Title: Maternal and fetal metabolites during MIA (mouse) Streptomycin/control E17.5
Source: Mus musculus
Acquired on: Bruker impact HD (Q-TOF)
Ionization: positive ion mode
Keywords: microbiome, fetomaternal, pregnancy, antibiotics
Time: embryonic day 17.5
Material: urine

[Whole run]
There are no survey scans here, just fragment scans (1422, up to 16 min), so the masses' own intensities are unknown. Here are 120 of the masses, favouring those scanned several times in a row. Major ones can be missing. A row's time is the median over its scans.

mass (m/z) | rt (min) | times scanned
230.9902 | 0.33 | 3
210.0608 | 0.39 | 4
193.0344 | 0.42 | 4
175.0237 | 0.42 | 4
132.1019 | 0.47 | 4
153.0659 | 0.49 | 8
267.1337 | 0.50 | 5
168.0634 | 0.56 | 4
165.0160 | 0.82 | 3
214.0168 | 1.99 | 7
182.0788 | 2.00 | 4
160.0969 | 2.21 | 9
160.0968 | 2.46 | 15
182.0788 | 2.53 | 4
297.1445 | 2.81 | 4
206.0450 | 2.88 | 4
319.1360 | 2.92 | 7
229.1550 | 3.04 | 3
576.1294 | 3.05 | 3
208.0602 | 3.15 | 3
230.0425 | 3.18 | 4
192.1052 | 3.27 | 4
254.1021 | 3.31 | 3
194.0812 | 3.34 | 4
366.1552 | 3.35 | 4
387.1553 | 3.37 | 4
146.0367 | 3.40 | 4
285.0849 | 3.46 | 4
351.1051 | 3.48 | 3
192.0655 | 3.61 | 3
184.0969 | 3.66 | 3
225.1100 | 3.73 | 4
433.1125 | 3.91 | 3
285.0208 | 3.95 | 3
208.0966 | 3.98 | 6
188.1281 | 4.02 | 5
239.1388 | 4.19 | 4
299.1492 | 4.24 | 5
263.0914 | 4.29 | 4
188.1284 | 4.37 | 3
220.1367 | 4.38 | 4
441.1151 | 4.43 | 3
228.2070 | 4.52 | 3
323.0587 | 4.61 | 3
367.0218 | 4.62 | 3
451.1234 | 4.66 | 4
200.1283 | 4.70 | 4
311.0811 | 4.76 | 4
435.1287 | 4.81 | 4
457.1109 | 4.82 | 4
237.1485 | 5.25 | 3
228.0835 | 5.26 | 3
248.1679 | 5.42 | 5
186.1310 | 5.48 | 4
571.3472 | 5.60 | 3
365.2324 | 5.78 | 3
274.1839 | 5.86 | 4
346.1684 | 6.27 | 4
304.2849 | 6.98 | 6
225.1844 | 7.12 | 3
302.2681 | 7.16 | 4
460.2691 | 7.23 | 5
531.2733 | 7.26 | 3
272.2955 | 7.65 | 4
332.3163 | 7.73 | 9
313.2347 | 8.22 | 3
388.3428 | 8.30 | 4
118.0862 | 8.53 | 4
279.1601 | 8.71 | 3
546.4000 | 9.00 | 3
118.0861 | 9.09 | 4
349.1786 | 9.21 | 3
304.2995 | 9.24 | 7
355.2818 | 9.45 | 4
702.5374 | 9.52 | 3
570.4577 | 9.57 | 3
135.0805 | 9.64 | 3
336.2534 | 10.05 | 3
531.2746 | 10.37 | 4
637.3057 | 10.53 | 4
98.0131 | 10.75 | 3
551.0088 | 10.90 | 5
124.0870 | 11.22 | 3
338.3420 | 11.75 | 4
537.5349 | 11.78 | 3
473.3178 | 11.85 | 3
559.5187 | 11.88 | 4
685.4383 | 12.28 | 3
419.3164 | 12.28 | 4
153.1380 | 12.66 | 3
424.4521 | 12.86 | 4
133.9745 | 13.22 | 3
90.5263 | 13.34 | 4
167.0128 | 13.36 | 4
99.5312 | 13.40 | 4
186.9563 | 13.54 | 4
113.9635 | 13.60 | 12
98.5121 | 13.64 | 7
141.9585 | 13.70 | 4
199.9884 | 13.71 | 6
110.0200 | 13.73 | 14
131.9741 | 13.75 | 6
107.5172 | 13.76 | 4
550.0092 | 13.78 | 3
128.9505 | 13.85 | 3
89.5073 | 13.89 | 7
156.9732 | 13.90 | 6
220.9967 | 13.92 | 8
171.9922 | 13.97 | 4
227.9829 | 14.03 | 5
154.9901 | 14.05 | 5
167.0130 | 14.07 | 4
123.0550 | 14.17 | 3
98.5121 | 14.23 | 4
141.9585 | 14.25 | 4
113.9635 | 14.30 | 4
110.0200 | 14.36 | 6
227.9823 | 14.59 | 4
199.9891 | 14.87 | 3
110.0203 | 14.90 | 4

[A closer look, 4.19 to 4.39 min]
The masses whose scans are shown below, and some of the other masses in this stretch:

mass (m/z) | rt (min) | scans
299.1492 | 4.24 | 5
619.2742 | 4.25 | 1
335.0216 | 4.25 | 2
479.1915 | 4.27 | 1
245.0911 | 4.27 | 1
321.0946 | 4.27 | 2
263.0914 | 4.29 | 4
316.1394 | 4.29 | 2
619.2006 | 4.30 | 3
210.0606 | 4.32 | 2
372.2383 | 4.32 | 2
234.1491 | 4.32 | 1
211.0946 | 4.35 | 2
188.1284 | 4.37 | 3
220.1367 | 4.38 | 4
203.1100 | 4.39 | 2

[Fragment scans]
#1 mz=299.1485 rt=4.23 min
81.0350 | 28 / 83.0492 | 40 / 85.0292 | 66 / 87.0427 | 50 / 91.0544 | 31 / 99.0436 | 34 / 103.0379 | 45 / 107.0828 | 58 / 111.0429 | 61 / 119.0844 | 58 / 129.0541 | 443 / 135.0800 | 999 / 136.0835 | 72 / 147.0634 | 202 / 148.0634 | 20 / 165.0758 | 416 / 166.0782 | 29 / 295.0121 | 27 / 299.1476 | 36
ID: C15H23O6+; most likely C15H22O6 as [M+H]+. No structure assigned.
Annotated peaks:
  299.1476: C15H23O6+ precursor
  165.0758: C6H13O5+
  135.0800: C9H11O+
  129.0541: C6H9O3+
  103.0379: C4H7O3+
  85.0292: C4H5O2+
Possible structures for C15H22O6 [M+H]+ (probability):
  Cc1ccc(C2OCC(O)C(C(O)C(O)CO)O2)cc1C, p=0.08
  Cc1ccc(C2OC(CO)C(O)C(C(O)CO)O2)cc1C, p=0.08
  Cc1ccc(C2OCC(O)C(C(O)C(O)CO)O2)c(C)c1, p=0.06
  not listed, p=0.78

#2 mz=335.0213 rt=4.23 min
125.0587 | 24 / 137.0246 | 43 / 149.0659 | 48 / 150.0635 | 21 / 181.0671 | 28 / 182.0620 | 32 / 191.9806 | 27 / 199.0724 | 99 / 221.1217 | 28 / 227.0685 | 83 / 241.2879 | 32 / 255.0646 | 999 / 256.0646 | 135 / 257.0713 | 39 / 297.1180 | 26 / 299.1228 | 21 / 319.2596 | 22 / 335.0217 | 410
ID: Neutral losses: SO3 to 255.0646. Ranked ion formulas (unconfirmed): C9H12N4O6PS+, score 0.08.

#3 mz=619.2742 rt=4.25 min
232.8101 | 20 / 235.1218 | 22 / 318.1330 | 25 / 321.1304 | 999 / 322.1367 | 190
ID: Appears at about the same time as scan 1, and the two masses fit one molecule, C15H22O6, as [M+H]+ there and [2M+Na]+ here. The ion is then C30H44NaO12+.

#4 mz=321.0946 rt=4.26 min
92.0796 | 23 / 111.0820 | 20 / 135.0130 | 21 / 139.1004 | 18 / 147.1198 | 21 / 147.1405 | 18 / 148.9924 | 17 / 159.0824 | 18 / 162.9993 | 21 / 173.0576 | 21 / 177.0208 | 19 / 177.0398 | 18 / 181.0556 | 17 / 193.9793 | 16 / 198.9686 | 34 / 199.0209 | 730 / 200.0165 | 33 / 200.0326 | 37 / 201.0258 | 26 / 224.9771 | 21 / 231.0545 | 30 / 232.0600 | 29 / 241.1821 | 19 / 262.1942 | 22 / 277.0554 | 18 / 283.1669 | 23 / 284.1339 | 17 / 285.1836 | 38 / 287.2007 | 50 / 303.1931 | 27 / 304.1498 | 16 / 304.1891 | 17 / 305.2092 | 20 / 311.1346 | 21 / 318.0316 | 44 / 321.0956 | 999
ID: Ion formula probably C14H18NaO7+.
Annotated peaks:
  321.0956: C14H18NaO7+ precursor
  199.0209: C6H8NaO6+
Possible structures for C14H18O7 [M+Na]+ (probability):
  2-Phenylethanol glucuronide, O=C(O)C1OC(OCCc2ccccc2)C(O)C(O)C1O, p=0.18
  4-ethylphenol glucuronide, CCc1ccc(OC2OC(C(=O)O)C(O)C(O)C2O)cc1, p=0.04
  Cc1ccc(OC2OC(C(=O)O)C(O)C(O)C2O)cc1C, p=0.04
  not listed, p=0.74

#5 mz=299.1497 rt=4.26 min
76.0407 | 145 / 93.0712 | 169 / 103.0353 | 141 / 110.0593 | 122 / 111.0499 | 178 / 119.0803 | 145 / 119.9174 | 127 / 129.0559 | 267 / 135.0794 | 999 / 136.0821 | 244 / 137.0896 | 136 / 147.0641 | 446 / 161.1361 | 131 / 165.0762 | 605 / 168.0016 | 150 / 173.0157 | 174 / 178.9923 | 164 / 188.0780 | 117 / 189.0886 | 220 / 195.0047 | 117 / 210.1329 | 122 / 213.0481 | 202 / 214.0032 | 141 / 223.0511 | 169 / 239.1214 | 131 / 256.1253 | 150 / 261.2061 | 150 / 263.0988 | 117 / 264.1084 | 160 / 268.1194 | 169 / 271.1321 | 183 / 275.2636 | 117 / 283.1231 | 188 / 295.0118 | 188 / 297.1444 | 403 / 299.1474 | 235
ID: The ion is C15H23O6+. This scan alone may not settle the call. Much of the strong signal is not assigned to this ion.

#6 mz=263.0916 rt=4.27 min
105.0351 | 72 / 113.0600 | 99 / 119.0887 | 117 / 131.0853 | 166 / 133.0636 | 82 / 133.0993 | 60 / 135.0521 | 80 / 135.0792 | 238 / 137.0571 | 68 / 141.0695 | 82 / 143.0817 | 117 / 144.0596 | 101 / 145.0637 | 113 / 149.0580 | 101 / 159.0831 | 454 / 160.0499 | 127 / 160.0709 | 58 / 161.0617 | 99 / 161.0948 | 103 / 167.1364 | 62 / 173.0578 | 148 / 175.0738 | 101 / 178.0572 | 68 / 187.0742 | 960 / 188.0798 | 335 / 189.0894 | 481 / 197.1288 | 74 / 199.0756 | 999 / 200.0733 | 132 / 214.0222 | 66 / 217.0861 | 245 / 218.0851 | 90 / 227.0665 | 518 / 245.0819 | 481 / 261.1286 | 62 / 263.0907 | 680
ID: The ion is C14H15O5+. This scan alone may not settle the call.

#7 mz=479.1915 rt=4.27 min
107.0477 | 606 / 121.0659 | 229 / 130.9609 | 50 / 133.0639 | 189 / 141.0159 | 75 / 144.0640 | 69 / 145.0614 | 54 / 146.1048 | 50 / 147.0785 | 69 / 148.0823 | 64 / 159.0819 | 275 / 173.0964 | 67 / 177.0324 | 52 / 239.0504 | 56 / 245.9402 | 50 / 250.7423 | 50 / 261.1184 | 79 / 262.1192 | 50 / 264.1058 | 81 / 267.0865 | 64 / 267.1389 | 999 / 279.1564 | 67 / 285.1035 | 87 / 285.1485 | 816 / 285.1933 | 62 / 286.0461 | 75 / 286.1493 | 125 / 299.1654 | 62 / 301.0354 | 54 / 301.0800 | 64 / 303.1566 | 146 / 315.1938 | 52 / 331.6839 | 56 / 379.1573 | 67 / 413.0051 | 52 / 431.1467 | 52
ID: Ion formula probably C24H31O10+.
Annotated peaks:
  379.1573: C23H23O5+
  315.1938: C20H27O3+
  299.1654: C19H23O3+
  285.1485: C18H21O3+
  267.1389: C18H19O2+
  267.0865: C13H15O6+
  173.0964: C12H13O+
  159.0819: C11H11O+
  133.0639: C9H9O+
  121.0659: C8H9O+
Possible structures for C24H30O10 [M+H]+ (probability):
  Enterodiol glucuronide, O=C(O)C1OC(Oc2cccc(CC(CO)C(CO)Cc3cccc(O)c3)c2)C(O)C(O)C1O, p=0.14
  not listed, p=0.86

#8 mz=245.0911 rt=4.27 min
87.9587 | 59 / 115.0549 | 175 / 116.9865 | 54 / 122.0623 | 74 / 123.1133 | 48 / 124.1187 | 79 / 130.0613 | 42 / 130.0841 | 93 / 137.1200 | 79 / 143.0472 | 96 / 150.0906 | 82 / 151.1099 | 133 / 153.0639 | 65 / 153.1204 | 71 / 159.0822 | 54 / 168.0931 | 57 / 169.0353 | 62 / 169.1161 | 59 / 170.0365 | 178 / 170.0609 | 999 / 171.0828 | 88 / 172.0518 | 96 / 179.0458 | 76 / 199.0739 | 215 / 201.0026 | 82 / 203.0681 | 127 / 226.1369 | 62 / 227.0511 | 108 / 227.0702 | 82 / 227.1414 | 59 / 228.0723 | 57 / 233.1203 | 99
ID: C13H13N2O3+; most likely C13H12N2O3 as [M+H]+. No structure assigned. This scan alone may not settle the call.
Annotated peaks:
  179.0458: C8H7N2O3+
  170.0609: C11H8NO+
  159.0822: C11H11O+
  115.0549: C9H7+
Possible structures for C13H12N2O3 [M+H]+ (probability):
  Indolyl-3-acryloylglycine, O=C(O)CNC(=O)C=Cc1c[nH]c2ccccc12, p=0.26
  2-[3-(1H-indol-2-yl)prop-2-enoylamino]acetic acid, O=C(O)CNC(=O)C=Cc1cc2ccccc2[nH]1, p=0.13
  not listed, p=0.61

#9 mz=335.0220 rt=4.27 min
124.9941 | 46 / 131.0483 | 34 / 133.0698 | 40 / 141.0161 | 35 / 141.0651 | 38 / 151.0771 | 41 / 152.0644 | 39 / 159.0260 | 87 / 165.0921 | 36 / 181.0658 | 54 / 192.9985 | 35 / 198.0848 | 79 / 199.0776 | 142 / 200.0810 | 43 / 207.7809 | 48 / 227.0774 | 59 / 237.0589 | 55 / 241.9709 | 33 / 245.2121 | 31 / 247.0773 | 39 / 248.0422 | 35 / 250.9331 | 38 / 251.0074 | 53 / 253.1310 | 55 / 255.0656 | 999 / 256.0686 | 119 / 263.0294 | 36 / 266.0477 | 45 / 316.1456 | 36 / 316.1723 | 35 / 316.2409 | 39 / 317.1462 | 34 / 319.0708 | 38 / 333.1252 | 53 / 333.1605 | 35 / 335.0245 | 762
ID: Ion formula probably C15H11O7S+.
Annotated peaks:
  335.0245: C15H11O7S+ precursor
  255.0656: C15H11O4+
  181.0658: C13H9O+
  159.0260: C10H7S+

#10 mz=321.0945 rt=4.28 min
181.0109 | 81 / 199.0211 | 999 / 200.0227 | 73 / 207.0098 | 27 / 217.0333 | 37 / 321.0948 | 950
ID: Ion formula probably C14H18NaO7+.
Annotated peaks:
  321.0948: C14H18NaO7+ precursor
  199.0211: C6H8NaO6+
  181.0109: C6H6NaO5+
Possible structures for C14H18O7 [M+Na]+ (probability):
  Cc1ccc(OC2OC(C(=O)O)C(O)C(O)C2O)cc1C, p=0.10
  4-ethylphenol glucuronide, CCc1ccc(OC2OC(C(=O)O)C(O)C(O)C2O)cc1, p=0.06
  not listed, p=0.84

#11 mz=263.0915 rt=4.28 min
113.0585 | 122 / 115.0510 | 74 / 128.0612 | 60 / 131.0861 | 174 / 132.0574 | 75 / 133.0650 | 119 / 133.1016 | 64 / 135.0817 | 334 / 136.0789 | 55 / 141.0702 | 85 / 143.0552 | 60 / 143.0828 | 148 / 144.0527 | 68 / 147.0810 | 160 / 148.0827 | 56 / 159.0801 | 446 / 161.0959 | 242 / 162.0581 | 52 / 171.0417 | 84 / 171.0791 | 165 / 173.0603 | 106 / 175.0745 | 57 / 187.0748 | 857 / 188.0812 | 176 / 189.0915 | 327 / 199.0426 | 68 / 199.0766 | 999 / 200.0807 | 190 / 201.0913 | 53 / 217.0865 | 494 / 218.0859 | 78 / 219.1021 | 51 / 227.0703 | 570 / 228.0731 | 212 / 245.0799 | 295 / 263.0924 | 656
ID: The ion is C14H15O5+. This scan alone may not settle the call.
Annotated peaks:
  263.0924: C14H15O5+ precursor
  245.0799: C14H13O4+
  227.0703: C14H11O3+
  219.1021: C13H15O3+
  217.0865: C13H13O3+
  201.0913: C13H13O2+
  199.0766: C13H11O2+
  189.0915: C12H13O2+
  187.0748: C12H11O2+
  175.0745: C11H11O2+
  173.0603: C11H9O2+
  161.0959: C11H13O+
  159.0801: C11H11O+
  147.0810: C10H11O+
  141.0702: C11H9+
  135.0817: C9H11O+
  133.1016: C10H13+
  133.0650: C9H9O+
  131.0861: C10H11+

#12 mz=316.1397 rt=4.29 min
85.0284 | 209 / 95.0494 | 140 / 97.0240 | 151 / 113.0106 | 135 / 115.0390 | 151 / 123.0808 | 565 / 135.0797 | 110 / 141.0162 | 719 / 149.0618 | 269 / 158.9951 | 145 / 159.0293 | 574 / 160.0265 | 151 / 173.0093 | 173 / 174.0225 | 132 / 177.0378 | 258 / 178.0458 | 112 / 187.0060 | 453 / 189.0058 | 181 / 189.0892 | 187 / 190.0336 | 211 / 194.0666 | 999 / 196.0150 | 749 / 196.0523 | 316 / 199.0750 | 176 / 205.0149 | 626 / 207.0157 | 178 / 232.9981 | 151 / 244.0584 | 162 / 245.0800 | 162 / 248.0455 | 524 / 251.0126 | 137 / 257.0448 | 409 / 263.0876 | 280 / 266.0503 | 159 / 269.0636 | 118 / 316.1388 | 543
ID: Ion formula probably C14H22NO7+. Much of the strong signal is not assigned to this ion.

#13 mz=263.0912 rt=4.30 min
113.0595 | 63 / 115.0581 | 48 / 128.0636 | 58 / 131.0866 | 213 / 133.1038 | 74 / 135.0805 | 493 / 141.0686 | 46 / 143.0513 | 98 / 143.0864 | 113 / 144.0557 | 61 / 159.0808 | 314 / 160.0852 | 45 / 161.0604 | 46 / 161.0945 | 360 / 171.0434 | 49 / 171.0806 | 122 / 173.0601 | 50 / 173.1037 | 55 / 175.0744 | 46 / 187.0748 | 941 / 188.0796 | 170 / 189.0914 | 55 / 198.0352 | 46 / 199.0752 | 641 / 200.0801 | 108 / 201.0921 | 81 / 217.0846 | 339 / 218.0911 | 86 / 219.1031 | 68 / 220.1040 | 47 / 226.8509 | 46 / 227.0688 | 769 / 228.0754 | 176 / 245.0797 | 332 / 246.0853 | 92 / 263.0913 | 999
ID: The ion is C14H15O5+. This scan alone may not settle the call.
Annotated peaks:
  263.0913: C14H15O5+ precursor
  245.0797: C14H13O4+
  219.1031: C13H15O3+
  201.0921: C13H13O2+
  199.0752: C13H11O2+
  189.0914: C12H13O2+
  187.0748: C12H11O2+
  175.0744: C11H11O2+
  173.0601: C11H9O2+
  171.0806: C12H11O+
  171.0434: C11H7O2+
  161.0604: C10H9O2+
  159.0808: C11H11O+
  143.0864: C11H11+
  135.0805: C9H11O+
  131.0866: C10H11+
  113.0595: C6H9O2+

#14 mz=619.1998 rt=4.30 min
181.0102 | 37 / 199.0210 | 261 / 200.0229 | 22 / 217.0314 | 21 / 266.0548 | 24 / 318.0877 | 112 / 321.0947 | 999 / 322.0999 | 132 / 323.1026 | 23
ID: The ion is C28H36NaO14+.
Annotated peaks:
  321.0947: C14H18NaO7+
  199.0210: C6H8NaO6+

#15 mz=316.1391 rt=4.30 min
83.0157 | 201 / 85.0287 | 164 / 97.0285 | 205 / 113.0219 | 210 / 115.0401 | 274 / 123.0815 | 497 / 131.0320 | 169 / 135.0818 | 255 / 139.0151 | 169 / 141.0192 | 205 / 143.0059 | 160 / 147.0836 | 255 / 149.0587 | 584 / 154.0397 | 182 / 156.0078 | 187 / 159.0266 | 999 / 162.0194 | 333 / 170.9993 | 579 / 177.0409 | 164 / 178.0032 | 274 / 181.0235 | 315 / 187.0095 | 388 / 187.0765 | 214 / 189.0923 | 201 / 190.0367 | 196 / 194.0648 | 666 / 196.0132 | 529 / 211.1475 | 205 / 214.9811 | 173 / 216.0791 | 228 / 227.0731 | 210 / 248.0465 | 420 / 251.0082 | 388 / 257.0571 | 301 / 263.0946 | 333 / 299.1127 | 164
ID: Ion formula probably C14H22NO7+. Much of the strong signal is not assigned to this ion.

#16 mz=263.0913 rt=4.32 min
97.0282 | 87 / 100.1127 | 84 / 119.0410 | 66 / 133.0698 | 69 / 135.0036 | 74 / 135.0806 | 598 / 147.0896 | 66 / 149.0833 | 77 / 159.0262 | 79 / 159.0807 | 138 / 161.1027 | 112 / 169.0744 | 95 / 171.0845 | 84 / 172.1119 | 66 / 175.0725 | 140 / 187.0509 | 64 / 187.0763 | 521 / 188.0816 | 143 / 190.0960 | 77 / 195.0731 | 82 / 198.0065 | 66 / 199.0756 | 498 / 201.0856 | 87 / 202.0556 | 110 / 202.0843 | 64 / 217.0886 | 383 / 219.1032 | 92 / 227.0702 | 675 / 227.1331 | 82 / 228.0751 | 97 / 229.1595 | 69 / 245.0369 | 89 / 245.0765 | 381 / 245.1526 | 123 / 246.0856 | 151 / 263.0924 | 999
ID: The ion is C14H15O5+.

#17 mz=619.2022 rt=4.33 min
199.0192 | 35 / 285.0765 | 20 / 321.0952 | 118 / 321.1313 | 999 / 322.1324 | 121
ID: The ion is C28H36NaO14+. This scan alone may not settle the call.
Annotated peaks:
  321.1313: C15H22NaO6+
Possible structures for C14H18O7 [2M+Na]+ (probability):
  4-ethylphenol glucuronide, CCc1ccc(OC2OC(C(=O)O)C(O)C(O)C2O)cc1, p=0.07
  6-(3-ethylphenoxy)-3,4,5-trihydroxyoxane-2-carboxylic acid, CCc1cccc(OC2OC(C(=O)O)C(O)C(O)C2O)c1, p=0.06
  Cc1cccc(C)c1OC1OC(C(=O)O)C(O)C(O)C1O, p=0.04
  Cc1cc(C)cc(OC2OC(C(=O)O)C(O)C(O)C2O)c1, p=0.03
  not listed, p=0.80

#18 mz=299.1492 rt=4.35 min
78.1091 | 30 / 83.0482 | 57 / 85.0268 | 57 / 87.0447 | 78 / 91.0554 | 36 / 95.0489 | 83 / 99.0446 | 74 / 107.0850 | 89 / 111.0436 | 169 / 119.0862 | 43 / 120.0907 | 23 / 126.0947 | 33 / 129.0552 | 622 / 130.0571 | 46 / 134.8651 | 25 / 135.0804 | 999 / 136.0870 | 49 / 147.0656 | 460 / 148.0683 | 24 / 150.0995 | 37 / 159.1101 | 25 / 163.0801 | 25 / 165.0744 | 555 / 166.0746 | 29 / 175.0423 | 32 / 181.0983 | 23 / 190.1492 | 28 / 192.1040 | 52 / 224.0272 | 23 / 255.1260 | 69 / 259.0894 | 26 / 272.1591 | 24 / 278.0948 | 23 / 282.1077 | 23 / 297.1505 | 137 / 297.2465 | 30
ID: C15H23O6+; most likely C15H22O6 as [M+H]+. No structure assigned.
Annotated peaks:
  147.0656: C6H11O4+
  135.0804: C9H11O+
  129.0552: C6H9O3+
  119.0862: C9H11+
  111.0436: C6H7O2+
  107.0850: C8H11+
  99.0446: C5H7O2+
  95.0489: C6H7O+
  87.0447: C4H7O2+
  83.0482: C5H7O+

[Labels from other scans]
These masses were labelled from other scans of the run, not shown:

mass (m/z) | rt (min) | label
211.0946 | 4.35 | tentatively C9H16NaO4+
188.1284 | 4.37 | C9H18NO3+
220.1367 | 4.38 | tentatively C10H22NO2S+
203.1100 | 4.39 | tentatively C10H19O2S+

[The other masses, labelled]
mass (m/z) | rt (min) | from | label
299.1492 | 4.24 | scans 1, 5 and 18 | probably C15H22O6 [M+H]+
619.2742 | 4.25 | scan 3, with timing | probably [2M+Na]+ of the molecule that gives 299.1492 (C15H22O6)
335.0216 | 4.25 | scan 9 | tentatively C15H11O7S+
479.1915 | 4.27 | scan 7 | tentatively C24H31O10+
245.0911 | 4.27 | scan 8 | probably C13H12N2O3 [M+H]+
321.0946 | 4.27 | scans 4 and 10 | tentatively C14H18NaO7+
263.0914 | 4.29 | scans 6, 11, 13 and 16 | probably C14H15O5+
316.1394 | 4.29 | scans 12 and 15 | tentatively C14H22NO7+ (the spectrum may be mixed)
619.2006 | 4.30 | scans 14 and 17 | C28H36NaO14+
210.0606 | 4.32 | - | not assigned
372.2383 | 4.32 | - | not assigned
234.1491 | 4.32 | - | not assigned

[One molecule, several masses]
- At 4.24 min, 2 masses probably come from one molecule, C15H22O6: 299.1492 [M+H]+ and 619.2742 [2M+Na]+.